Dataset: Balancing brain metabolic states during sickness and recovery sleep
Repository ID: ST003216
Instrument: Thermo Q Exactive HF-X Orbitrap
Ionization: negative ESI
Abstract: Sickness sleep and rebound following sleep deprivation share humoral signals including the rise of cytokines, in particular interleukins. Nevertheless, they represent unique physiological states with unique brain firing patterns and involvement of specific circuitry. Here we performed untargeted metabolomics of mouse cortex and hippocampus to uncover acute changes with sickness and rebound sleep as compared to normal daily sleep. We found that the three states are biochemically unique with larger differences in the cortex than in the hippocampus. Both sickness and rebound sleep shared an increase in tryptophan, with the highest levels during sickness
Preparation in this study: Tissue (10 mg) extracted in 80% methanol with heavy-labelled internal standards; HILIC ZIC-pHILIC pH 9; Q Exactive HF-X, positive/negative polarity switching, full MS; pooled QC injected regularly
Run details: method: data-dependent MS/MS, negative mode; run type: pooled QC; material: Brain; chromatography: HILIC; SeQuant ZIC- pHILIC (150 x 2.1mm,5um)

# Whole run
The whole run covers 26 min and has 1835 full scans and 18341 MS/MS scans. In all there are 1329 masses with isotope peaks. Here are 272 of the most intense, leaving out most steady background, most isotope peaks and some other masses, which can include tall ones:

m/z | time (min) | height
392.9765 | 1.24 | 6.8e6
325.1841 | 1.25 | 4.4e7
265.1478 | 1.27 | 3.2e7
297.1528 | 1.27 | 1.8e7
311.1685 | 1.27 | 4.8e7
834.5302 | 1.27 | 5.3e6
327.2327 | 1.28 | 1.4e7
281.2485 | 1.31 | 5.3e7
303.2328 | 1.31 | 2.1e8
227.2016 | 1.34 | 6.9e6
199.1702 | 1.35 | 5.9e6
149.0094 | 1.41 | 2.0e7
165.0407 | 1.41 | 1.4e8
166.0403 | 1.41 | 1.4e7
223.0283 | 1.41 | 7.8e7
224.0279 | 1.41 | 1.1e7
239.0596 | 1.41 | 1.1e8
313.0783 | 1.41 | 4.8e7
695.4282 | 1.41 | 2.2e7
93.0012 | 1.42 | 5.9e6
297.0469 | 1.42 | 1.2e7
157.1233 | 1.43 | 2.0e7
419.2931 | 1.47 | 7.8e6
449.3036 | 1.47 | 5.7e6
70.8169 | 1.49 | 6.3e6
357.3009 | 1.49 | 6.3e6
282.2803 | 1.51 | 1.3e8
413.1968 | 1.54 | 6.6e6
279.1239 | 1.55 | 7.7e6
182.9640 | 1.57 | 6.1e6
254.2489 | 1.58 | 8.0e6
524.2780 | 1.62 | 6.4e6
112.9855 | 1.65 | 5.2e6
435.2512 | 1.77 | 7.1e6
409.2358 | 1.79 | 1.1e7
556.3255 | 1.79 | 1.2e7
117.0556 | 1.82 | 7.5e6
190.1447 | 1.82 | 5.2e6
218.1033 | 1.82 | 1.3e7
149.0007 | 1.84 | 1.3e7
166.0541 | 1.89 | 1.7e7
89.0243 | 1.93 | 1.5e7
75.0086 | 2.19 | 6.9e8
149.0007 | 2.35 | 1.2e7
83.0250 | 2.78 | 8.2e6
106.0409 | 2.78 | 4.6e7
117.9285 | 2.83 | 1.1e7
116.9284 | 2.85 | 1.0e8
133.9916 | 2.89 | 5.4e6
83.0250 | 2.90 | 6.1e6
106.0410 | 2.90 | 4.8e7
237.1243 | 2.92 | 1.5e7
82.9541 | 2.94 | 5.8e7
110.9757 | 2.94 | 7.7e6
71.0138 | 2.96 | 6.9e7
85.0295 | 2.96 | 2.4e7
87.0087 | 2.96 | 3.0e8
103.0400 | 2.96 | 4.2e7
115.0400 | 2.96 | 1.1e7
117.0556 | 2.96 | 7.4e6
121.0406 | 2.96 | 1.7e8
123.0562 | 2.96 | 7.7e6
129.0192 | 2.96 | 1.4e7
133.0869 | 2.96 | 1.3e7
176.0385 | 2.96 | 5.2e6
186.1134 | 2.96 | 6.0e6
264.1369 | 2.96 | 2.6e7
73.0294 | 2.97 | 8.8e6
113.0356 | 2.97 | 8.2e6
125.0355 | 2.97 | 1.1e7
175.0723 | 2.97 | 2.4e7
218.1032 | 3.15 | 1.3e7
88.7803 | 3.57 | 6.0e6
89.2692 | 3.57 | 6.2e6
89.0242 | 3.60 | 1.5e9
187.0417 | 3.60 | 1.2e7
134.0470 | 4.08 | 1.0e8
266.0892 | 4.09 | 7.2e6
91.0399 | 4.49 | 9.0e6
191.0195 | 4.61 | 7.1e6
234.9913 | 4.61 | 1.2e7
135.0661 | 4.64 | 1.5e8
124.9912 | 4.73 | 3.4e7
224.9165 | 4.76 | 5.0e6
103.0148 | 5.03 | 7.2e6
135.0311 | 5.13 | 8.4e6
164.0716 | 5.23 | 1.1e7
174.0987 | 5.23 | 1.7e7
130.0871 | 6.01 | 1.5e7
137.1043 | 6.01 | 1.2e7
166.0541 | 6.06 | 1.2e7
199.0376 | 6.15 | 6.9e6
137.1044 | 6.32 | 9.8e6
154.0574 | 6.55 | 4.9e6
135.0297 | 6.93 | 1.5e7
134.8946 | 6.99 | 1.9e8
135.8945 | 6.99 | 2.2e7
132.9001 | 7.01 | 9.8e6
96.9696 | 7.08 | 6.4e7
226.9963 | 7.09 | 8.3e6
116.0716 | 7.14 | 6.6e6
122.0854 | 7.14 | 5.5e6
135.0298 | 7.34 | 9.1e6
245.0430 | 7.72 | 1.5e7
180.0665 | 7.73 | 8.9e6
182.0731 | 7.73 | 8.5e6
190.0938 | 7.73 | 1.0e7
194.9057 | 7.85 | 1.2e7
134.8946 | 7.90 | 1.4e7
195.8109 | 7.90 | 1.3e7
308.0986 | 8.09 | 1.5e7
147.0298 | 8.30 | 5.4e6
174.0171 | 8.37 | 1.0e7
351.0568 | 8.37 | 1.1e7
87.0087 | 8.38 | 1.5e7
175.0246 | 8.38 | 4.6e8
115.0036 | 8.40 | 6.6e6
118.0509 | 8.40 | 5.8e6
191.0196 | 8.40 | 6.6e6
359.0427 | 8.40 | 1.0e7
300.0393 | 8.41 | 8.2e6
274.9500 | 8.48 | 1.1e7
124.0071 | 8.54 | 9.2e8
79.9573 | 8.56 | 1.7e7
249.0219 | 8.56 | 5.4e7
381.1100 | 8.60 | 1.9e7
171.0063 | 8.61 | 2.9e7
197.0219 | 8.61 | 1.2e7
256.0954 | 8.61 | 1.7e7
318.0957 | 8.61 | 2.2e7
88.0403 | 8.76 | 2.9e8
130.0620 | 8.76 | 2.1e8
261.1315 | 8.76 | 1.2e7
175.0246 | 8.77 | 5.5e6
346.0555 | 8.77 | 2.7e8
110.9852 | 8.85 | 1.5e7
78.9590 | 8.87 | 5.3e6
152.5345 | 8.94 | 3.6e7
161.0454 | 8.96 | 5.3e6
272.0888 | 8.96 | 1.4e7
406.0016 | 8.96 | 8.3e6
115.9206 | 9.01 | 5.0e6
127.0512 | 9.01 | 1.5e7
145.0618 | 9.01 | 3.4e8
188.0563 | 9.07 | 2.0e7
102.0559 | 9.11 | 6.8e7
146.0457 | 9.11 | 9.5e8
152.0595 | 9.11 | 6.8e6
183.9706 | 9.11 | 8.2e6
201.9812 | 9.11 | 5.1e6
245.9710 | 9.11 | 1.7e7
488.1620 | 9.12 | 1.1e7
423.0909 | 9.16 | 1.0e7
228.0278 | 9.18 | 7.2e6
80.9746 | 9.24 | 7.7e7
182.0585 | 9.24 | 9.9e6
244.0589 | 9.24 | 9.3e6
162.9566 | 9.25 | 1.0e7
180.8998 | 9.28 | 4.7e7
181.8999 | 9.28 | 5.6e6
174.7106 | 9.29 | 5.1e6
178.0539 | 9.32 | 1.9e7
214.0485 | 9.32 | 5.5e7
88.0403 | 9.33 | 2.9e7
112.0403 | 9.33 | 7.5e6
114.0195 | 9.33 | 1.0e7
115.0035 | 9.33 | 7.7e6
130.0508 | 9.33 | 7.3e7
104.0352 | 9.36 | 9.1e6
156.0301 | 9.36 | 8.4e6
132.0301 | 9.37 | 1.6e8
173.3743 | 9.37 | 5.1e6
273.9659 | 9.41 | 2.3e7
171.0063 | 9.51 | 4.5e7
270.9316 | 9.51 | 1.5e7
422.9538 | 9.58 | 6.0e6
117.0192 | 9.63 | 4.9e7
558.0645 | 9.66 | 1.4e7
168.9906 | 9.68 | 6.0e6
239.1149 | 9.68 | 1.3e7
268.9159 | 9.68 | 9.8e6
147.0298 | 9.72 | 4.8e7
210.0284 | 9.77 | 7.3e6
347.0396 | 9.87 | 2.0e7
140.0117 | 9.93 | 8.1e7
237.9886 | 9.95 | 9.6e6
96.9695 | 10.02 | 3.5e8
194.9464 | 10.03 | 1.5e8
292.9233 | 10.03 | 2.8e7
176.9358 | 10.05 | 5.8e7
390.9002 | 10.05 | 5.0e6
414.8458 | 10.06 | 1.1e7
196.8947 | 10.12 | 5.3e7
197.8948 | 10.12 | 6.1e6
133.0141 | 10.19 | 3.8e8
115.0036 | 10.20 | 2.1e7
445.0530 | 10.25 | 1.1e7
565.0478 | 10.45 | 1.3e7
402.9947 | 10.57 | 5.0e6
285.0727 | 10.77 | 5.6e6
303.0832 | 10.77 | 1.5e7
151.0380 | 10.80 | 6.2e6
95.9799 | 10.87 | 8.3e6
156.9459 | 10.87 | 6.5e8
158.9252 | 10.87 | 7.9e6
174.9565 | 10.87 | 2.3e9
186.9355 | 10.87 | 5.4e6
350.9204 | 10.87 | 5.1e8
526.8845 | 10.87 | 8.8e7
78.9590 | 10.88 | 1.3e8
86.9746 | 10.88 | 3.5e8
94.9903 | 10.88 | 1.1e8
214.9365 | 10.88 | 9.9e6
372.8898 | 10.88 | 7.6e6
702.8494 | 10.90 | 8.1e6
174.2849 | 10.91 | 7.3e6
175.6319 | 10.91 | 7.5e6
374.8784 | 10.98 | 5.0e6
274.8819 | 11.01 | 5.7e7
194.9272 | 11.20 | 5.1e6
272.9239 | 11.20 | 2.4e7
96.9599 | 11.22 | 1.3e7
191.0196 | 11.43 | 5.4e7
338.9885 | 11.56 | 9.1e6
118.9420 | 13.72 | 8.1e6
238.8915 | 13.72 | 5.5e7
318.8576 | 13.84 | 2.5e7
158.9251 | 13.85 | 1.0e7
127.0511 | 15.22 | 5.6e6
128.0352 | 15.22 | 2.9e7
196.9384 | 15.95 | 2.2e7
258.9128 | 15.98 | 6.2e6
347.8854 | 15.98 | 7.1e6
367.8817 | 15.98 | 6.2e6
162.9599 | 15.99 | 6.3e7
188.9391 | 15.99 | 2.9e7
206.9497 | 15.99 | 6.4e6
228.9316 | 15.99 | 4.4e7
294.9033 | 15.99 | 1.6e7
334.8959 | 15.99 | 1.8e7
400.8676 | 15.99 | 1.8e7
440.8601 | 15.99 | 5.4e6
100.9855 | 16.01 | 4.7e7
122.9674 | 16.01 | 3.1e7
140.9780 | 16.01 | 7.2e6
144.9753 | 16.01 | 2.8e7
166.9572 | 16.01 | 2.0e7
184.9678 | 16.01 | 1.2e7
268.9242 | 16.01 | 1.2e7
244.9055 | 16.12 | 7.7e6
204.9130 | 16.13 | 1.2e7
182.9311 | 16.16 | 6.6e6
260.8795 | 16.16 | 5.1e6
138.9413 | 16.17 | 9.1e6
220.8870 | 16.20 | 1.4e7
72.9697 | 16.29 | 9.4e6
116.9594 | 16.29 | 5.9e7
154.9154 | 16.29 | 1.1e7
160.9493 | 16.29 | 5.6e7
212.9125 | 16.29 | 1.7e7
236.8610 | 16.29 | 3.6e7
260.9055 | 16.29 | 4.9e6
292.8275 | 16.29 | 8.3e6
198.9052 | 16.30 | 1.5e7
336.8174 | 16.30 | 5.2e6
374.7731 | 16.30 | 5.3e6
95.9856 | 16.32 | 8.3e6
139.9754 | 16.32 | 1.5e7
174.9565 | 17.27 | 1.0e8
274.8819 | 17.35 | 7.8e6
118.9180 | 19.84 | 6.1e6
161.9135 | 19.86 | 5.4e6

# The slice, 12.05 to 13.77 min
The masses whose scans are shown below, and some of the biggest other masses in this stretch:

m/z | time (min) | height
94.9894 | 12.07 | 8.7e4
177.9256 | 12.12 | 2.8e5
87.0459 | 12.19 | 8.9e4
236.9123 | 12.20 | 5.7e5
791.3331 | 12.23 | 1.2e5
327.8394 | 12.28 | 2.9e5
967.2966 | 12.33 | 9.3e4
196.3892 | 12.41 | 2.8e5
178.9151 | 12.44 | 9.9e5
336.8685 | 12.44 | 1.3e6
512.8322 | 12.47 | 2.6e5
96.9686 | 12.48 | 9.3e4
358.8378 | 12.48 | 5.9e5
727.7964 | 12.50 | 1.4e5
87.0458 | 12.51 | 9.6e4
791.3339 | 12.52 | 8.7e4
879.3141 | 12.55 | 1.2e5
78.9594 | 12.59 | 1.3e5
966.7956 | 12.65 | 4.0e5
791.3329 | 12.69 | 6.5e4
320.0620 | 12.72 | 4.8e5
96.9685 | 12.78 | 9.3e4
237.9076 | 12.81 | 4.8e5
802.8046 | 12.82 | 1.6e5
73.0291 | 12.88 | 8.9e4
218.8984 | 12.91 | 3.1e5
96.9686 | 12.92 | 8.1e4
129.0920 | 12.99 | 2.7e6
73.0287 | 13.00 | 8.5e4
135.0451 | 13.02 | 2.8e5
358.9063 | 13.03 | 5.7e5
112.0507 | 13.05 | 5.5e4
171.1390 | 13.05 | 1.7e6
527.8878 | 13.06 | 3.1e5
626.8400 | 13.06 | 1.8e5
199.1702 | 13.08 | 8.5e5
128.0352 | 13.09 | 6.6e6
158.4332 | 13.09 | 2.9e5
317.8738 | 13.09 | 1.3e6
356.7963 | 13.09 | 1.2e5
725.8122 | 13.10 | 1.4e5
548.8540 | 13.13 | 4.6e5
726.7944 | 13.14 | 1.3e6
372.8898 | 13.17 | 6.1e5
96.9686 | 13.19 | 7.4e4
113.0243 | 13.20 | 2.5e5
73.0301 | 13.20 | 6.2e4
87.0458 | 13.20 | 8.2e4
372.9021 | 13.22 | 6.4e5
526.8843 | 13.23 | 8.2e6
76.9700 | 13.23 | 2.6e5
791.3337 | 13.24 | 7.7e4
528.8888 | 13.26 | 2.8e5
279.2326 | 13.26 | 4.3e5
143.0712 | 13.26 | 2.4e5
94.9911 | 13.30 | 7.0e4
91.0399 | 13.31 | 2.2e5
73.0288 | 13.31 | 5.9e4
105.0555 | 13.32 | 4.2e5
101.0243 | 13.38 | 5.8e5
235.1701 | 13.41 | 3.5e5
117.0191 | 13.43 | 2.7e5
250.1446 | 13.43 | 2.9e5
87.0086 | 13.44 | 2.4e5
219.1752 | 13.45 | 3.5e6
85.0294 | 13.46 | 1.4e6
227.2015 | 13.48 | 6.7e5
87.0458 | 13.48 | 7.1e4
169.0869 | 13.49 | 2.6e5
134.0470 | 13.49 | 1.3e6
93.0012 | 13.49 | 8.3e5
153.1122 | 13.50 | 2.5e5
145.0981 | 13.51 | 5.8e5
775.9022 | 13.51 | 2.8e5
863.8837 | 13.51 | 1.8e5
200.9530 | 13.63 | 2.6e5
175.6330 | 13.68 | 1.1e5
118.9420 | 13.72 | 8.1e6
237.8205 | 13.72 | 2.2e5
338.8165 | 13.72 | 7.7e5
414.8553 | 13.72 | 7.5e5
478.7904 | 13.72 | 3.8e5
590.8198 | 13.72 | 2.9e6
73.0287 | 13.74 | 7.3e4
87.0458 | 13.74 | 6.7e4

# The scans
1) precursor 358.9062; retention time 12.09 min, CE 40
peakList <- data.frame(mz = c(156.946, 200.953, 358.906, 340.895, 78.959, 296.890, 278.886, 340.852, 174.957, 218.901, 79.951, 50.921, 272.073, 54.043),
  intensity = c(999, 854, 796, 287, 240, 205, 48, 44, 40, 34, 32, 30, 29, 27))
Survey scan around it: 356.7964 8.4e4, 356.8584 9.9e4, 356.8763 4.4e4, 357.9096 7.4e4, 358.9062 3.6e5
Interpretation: Reads as inorganic or metal-containing ion.

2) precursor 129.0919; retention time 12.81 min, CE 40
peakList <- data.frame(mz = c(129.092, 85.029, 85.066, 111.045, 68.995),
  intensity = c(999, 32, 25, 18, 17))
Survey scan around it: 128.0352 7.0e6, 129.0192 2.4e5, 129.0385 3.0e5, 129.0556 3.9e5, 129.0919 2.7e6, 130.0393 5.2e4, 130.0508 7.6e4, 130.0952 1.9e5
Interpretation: Likely formula C7H14O2 ([M-H]-, ion C7H13O2-). Likely class: Fatty Acyls.
Ranked candidates for C7H14O2 [M-H]-: 16% 2,2-Dimethylpentanoic acid, CCCC(C)(C)C(=O)O; 10% 2-Ethyl-2-methylbutanoic acid, CCC(C)(CC)C(=O)O; 8% alpha-ethyl valeric acid, CCCC(CC)C(=O)O; 8% 2-methylhexanoic acid, CCCCC(C)C(=O)O; 7% 3,4-dimethyl valeric acid, CC(C)C(C)CC(=O)O; 51% not listed
Assigned peaks: 85.029 C4H5O2- (loss of C3H8); 85.066 C5H9O- (loss of C2H4O); 129.092 C7H13O2- (precursor)

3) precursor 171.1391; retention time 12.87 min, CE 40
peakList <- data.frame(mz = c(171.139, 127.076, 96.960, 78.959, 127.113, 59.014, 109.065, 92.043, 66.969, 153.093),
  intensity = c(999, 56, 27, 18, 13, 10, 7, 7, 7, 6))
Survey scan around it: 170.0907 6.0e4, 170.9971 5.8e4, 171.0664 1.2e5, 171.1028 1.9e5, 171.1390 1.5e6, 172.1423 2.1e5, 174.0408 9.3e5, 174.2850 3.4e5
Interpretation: Likely formula C10H20O2 ([M-H]-, ion C10H19O2-).
Assigned peaks: 59.014 C2H3O2-; 109.065 C7H9O-; 127.076 C7H11O2- (loss of C3H8); 127.113 C8H15O- (loss of C2H4O); 171.139 C10H19O2- (precursor)

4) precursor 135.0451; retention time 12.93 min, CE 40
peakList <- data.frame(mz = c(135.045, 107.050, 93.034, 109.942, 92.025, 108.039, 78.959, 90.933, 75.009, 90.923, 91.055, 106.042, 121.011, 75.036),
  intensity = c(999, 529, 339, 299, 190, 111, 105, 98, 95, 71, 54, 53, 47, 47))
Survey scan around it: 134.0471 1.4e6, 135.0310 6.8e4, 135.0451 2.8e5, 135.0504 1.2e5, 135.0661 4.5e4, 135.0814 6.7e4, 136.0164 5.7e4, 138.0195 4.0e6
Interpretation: Likely formula C8H8O2 ([M-H]-, ion C8H7O2-). Likely class: Benzene and substituted derivatives.
Ranked candidates for C8H8O2 [M-H]-: 14% Phenylacetic acid, O=C(O)Cc1ccccc1; 14% 2-Hydroxyacetophenone, O=C(CO)c1ccccc1; 6% 2'-Hydroxyacetophenone, CC(=O)c1ccccc1O; 4% 3-Hydroxyacetophenone, CC(=O)c1cccc(O)c1; 3% Methyl benzoate, COC(=O)c1ccccc1; 59% not listed
Assigned peaks: 91.055 C7H7- (loss of CO2); 93.034 C6H5O- (loss of C2H2O); 106.042 C7H6O-•; 107.050 C7H7O- (loss of CO); 135.045 C8H7O2- (precursor)

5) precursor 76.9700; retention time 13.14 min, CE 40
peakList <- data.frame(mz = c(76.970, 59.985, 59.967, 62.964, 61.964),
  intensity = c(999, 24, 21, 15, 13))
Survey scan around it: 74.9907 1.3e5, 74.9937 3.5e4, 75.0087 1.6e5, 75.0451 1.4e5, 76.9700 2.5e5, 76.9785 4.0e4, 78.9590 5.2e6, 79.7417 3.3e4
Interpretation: Reads as inorganic or metal-containing ion.

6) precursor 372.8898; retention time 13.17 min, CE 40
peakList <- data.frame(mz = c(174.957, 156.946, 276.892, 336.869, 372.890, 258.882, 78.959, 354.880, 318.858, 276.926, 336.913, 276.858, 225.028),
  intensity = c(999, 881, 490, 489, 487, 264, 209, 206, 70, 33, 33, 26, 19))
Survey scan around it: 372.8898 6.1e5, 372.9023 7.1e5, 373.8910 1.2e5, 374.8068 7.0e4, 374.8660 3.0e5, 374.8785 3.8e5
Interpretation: Reads as inorganic or metal-containing ion. The spectrum may be mixed.

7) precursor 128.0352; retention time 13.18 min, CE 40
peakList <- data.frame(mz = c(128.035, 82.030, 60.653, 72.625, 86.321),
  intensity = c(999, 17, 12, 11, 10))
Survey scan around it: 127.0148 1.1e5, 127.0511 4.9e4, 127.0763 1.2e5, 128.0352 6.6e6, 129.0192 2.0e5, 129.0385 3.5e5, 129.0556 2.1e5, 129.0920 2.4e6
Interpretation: Composition C5H6NO3-; not identified further. A better scan would help confirm this.

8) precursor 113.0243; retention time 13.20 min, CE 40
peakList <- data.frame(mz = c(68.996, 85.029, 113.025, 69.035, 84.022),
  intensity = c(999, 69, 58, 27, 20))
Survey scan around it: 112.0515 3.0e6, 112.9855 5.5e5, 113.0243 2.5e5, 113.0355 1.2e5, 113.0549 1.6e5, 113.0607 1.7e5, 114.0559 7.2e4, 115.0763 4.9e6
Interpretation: Likely formula C5H6O3 ([M-H]-, ion C5H5O3-). Much of the strong signal is not assigned to this ion. The spectrum may be mixed.

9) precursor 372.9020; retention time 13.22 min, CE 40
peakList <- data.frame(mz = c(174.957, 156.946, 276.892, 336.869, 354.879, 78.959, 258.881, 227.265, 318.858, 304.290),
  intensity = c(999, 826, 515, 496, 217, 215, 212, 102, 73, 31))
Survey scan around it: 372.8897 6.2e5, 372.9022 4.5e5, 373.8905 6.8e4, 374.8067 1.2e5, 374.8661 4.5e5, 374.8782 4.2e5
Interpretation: Reads as inorganic or metal-containing ion. The spectrum may be mixed.

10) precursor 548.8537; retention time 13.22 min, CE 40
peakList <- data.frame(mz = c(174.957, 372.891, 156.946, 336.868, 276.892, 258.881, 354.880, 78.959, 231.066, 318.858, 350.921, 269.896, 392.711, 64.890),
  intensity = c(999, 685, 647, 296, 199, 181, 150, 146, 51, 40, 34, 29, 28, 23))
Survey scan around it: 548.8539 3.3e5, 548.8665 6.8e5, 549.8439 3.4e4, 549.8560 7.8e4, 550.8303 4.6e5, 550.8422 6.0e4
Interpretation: Reads as inorganic or metal-containing ion. The spectrum may be mixed.

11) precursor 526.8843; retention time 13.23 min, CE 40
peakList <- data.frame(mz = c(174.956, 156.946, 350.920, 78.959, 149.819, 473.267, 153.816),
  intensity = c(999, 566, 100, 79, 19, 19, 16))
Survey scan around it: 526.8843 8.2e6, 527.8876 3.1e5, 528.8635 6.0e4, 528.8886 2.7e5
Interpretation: Reads as inorganic or metal-containing ion.

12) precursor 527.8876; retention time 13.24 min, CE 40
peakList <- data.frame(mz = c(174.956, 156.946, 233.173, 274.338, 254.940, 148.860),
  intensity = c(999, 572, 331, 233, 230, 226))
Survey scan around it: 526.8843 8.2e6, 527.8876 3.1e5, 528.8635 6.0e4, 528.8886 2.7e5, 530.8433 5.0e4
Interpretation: Reads as inorganic or metal-containing ion.

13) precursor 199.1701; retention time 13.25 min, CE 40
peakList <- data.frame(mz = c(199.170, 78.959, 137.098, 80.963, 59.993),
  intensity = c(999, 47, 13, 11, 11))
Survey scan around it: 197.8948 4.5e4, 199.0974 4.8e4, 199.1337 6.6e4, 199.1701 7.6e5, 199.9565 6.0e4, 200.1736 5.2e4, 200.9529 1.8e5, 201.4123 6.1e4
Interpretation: Likely formula C12H24O2 ([M-H]-, ion C12H23O2-).

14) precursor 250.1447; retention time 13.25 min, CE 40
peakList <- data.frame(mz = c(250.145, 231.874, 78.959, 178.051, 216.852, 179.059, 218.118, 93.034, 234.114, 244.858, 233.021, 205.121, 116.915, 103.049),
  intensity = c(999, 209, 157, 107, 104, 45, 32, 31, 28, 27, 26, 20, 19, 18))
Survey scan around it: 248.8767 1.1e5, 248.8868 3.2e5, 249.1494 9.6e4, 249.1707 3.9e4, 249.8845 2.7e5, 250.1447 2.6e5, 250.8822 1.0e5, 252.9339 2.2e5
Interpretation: Low-mass fragments fit 93.034 C6H5O-. Formula: undetermined. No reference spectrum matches. The spectrum may be mixed.

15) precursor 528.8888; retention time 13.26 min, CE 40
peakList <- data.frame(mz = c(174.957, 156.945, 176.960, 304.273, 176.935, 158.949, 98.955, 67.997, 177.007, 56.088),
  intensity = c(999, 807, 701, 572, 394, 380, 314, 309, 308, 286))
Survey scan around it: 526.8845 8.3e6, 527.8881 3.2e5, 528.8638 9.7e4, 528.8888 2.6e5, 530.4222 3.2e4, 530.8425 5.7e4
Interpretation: Reads as inorganic or metal-containing ion.

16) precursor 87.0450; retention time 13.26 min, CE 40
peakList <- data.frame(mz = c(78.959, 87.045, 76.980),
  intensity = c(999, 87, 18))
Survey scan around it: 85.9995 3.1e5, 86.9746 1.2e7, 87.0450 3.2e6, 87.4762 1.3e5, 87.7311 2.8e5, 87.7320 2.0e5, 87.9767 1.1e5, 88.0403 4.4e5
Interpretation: Ion formula probably C4H7O2-. Much of the strong signal is not assigned to this ion. The spectrum may be mixed.

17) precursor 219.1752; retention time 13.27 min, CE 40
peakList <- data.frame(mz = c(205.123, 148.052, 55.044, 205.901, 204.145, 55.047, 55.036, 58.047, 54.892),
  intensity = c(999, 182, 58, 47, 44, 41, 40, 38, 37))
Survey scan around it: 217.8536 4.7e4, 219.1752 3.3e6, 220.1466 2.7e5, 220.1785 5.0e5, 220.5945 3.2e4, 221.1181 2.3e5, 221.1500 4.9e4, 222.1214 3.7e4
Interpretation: Ion formula probably C15H23O-. Much of the strong signal is not assigned to this ion.

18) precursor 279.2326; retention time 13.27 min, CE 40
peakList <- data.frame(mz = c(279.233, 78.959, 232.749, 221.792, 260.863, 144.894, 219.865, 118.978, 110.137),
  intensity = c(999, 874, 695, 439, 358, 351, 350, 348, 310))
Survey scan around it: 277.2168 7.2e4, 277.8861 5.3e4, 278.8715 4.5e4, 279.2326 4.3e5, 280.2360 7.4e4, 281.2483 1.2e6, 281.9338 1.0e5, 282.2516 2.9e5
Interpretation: Ion formula probably C18H31O2-.

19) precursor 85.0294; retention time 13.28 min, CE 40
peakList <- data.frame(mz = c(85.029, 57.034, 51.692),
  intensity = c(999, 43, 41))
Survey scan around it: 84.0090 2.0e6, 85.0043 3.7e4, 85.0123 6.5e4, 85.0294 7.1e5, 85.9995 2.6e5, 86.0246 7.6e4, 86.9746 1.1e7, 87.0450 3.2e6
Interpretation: Composition C4H5O2-; not identified further. A better scan would help confirm this.
Ranked candidates for C4H6O2 [M-H]-: 28% Methacrylic acid, C=C(C)C(=O)O; 4% 2-hydroxy-2-methylcyclopropan-1-one, CC1(O)CC1=O; 3% Cyclopropane carboxylic acid, O=C(O)C1CC1; 65% not listed
Assigned peaks: 57.034 C3H5O- (loss of CO); 85.029 C4H5O2- (precursor)

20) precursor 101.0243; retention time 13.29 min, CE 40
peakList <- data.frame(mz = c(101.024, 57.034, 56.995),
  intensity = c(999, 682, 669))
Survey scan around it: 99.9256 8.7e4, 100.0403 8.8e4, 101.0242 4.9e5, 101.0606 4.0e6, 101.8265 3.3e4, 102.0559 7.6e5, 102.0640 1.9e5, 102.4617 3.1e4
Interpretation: Composition C4H5O3-; not identified further. A better scan would help confirm this. The spectrum may be mixed.
Assigned peaks: 57.034 C3H5O- (loss of CO2); 101.024 C4H5O3- (precursor)

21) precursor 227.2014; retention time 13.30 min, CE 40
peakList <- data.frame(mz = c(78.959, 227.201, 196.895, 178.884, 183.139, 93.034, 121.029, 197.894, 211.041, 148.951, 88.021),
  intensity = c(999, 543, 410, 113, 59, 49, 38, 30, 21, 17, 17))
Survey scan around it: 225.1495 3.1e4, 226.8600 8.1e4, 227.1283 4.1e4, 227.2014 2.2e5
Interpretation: Ion formula probably C14H27O2-. Much of the strong signal is not assigned to this ion.

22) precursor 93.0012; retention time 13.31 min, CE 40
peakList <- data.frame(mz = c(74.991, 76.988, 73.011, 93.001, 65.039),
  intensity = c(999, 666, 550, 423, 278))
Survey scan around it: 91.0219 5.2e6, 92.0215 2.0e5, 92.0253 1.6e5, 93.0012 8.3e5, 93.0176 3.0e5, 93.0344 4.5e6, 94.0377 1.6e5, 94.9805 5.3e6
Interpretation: Ion formula probably C2H5O2S-. This ion alone may not settle the call. The spectrum may be mixed.

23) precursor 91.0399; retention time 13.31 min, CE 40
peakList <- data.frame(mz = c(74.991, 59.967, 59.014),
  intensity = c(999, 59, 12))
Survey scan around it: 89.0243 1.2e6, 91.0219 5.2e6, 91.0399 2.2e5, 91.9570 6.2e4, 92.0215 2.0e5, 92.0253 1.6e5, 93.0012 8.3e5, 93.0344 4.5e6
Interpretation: Likely formula C3H8O3 ([M-H]-, ion C3H7O3-). Much of the strong signal is not assigned to this ion. The spectrum may be mixed.

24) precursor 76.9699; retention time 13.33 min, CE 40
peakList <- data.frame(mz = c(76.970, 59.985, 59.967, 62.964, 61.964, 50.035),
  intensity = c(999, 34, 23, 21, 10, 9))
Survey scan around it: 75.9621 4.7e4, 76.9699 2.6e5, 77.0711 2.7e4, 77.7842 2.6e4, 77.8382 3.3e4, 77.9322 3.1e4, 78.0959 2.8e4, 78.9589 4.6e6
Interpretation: Reads as inorganic or metal-containing ion.

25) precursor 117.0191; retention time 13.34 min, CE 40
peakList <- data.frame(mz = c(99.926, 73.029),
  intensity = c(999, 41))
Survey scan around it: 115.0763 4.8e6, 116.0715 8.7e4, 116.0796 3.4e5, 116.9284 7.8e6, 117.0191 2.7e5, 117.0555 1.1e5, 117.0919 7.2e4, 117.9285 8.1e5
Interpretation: Composition C4H5O4-; not identified further. The spectrum may be mixed.

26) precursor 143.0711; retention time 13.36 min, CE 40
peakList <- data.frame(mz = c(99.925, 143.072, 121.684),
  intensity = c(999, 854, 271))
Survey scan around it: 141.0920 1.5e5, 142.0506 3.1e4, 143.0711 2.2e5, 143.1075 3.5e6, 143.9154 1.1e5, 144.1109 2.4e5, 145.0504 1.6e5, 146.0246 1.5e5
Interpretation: Composition C7H11O3-; not identified further. A better scan would help confirm this. The spectrum may be mixed.

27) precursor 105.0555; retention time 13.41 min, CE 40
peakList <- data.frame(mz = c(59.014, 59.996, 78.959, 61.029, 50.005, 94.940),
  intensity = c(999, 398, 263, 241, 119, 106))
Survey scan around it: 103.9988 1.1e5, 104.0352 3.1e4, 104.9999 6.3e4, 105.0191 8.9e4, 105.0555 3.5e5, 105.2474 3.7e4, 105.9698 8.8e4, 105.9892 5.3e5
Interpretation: Tentatively Diethylene glycol, OCCOCCO or a related isomer (C4H10O3, [M-H]-). Likely class: Organooxygen compounds.
Ranked candidates for C4H10O3 [M-H]-: 49% Diethylene glycol, OCCOCCO; 51% not listed
Assigned peaks: 59.014 C2H3O2- (loss of C2H6O); 61.029 C2H5O2- (loss of C2H4O)

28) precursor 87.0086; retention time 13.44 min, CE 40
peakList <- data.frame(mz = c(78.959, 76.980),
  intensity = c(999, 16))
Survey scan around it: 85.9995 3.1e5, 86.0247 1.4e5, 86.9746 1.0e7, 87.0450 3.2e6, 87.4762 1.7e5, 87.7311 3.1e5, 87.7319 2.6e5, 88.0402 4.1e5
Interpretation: Ion formula probably C3H3O3-. Much of the strong signal is not assigned to this ion. The spectrum may be mixed.

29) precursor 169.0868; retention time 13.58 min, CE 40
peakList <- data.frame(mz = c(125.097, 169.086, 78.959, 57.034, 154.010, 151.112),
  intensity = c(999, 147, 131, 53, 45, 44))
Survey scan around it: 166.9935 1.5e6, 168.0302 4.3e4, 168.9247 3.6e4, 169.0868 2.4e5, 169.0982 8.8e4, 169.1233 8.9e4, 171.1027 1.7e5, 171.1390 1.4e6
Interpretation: Likely formula C9H14O3 ([M-H]-, ion C9H13O3-).
Assigned peaks: 57.034 C3H5O-; 125.097 C8H13O- (loss of CO2); 169.086 C9H13O3- (precursor)

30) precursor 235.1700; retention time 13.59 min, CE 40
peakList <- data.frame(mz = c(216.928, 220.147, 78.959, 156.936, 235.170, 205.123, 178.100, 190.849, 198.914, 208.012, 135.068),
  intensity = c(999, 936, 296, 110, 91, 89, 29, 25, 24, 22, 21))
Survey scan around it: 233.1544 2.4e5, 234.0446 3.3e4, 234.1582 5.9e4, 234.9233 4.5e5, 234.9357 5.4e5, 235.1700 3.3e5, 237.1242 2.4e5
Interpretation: Likely formula C15H24O2 ([M-H]-, ion C15H23O2-). The spectrum may be mixed.

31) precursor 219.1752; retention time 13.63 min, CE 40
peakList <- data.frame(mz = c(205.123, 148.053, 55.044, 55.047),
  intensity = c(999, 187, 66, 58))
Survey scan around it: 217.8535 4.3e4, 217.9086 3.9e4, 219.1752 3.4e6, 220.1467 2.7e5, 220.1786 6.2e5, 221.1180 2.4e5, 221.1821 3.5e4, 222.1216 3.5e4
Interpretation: Ion formula probably C15H23O-. Much of the strong signal is not assigned to this ion.

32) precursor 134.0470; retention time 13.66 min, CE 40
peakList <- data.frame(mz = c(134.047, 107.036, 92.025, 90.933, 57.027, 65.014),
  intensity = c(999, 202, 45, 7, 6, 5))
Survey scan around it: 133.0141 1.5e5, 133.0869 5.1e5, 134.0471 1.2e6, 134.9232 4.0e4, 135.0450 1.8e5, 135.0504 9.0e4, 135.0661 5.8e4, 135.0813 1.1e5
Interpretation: Composition C5H4N5-; not identified further.
Assigned peaks: 92.025 C4H2N3- (loss of CH2N2); 107.036 C4H3N4- (loss of HCN); 134.047 C5H4N5- (precursor)

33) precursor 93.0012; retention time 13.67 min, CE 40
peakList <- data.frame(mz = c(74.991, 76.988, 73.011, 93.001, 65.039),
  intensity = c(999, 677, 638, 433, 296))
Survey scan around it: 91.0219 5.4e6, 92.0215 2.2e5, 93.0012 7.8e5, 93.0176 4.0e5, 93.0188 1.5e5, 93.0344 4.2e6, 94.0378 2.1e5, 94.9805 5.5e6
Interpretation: Ion formula probably C2H5O2S-. This ion alone may not settle the call. The spectrum may be mixed.

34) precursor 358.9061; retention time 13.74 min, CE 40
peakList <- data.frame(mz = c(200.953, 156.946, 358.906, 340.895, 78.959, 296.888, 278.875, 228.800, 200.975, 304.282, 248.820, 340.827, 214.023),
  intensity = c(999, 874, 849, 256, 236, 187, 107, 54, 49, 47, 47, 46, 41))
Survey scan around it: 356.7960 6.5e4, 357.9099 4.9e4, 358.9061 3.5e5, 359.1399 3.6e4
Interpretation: Reads as inorganic or metal-containing ion.

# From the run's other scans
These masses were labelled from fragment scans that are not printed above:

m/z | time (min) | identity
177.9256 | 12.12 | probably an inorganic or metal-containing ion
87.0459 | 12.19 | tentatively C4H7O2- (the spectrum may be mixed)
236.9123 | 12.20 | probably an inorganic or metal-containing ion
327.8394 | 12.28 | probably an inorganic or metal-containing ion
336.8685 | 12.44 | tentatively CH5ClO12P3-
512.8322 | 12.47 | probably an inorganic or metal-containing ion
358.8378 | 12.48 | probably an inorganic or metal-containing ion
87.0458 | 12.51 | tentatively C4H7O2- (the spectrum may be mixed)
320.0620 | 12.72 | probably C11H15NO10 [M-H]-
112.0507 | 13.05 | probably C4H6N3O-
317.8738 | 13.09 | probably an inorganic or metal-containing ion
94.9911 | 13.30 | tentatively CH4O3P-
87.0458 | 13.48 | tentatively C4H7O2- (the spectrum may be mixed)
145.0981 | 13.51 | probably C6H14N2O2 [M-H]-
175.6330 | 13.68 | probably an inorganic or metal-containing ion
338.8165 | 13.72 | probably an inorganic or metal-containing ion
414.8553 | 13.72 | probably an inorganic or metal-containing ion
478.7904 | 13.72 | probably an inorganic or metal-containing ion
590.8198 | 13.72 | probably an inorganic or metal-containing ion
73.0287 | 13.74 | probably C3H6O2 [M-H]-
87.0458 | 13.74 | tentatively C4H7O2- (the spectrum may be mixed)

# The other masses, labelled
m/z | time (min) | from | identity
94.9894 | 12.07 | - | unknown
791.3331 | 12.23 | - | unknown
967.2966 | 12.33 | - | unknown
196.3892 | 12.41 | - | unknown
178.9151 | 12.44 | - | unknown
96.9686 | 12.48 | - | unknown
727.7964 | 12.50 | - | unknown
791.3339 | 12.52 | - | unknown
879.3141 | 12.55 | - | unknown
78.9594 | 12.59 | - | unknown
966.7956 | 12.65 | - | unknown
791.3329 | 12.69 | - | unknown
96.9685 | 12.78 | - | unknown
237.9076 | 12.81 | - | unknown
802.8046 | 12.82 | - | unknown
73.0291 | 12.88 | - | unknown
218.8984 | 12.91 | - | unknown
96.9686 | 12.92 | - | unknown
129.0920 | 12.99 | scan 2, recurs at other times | probably C7H14O2 [M-H]- (perhaps background, or a peak's tail)
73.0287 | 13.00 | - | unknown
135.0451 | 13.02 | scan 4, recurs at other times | probably C8H8O2 [M-H]- (perhaps background, or a peak's tail)
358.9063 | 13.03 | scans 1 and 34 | probably an inorganic or metal-containing ion
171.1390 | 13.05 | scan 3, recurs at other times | probably C10H20O2 [M-H]- (perhaps background, or a peak's tail)
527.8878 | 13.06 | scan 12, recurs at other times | probably an inorganic or metal-containing ion (perhaps background, or a peak's tail)
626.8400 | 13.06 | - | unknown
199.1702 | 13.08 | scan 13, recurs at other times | probably C12H24O2 [M-H]- (perhaps background, or a peak's tail)
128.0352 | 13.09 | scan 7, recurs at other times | probably C5H6NO3- (perhaps background, or a peak's tail)
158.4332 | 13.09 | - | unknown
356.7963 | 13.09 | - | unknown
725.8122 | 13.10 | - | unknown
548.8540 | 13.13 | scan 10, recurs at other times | probably an inorganic or metal-containing ion (perhaps background, or a peak's tail)
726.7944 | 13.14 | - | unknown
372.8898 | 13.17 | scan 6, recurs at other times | probably an inorganic or metal-containing ion (perhaps background, or a peak's tail)
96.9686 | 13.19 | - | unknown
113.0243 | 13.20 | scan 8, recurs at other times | probably C5H6O3 [M-H]- (the spectrum may be mixed) (perhaps background, or a peak's tail)
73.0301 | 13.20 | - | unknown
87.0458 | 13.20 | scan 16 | tentatively C4H7O2- (the spectrum may be mixed)
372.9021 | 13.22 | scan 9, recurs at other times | probably an inorganic or metal-containing ion (perhaps background, or a peak's tail)
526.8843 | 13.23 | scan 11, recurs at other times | probably an inorganic or metal-containing ion (perhaps background, or a peak's tail)
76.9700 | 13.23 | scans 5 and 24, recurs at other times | probably an inorganic or metal-containing ion (perhaps background, or a peak's tail)
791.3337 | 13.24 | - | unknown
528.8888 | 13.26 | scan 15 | probably an inorganic or metal-containing ion
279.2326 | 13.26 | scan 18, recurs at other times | tentatively C18H31O2- (perhaps background, or a peak's tail)
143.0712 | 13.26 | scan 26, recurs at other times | probably C7H11O3- (the spectrum may be mixed) (perhaps background, or a peak's tail)
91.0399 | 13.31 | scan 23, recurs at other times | probably C3H8O3 [M-H]- (the spectrum may be mixed) (perhaps background, or a peak's tail)
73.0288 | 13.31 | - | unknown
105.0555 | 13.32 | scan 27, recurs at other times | tentatively Diethylene glycol or an isomer, C4H10O3 [M-H]-, usually a lab contaminant (perhaps background, or a peak's tail)
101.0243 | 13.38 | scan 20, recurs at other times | probably C4H5O3- (the spectrum may be mixed) (perhaps background, or a peak's tail)
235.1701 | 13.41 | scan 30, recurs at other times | probably C15H24O2 [M-H]- (the spectrum may be mixed) (perhaps background, or a peak's tail)
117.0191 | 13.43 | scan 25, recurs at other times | probably C4H5O4- (the spectrum may be mixed) (perhaps background, or a peak's tail)
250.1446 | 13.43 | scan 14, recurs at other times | unknown (perhaps background, or a peak's tail)
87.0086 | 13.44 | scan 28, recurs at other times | tentatively C3H3O3- (the spectrum may be mixed) (perhaps background, or a peak's tail)
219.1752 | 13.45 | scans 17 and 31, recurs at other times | tentatively C15H23O- (the spectrum may be mixed) (perhaps background, or a peak's tail)
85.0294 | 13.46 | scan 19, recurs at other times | probably C4H5O2- (perhaps background, or a peak's tail)
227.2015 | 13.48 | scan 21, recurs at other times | tentatively C14H27O2- (the spectrum may be mixed) (perhaps background, or a peak's tail)
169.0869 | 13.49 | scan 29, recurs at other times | probably C9H14O3 [M-H]- (perhaps background, or a peak's tail)
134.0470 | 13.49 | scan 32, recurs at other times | C5H4N5- (perhaps background, or a peak's tail)
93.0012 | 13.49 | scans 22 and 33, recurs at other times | tentatively C2H5O2S- (the spectrum may be mixed) (perhaps background, or a peak's tail)
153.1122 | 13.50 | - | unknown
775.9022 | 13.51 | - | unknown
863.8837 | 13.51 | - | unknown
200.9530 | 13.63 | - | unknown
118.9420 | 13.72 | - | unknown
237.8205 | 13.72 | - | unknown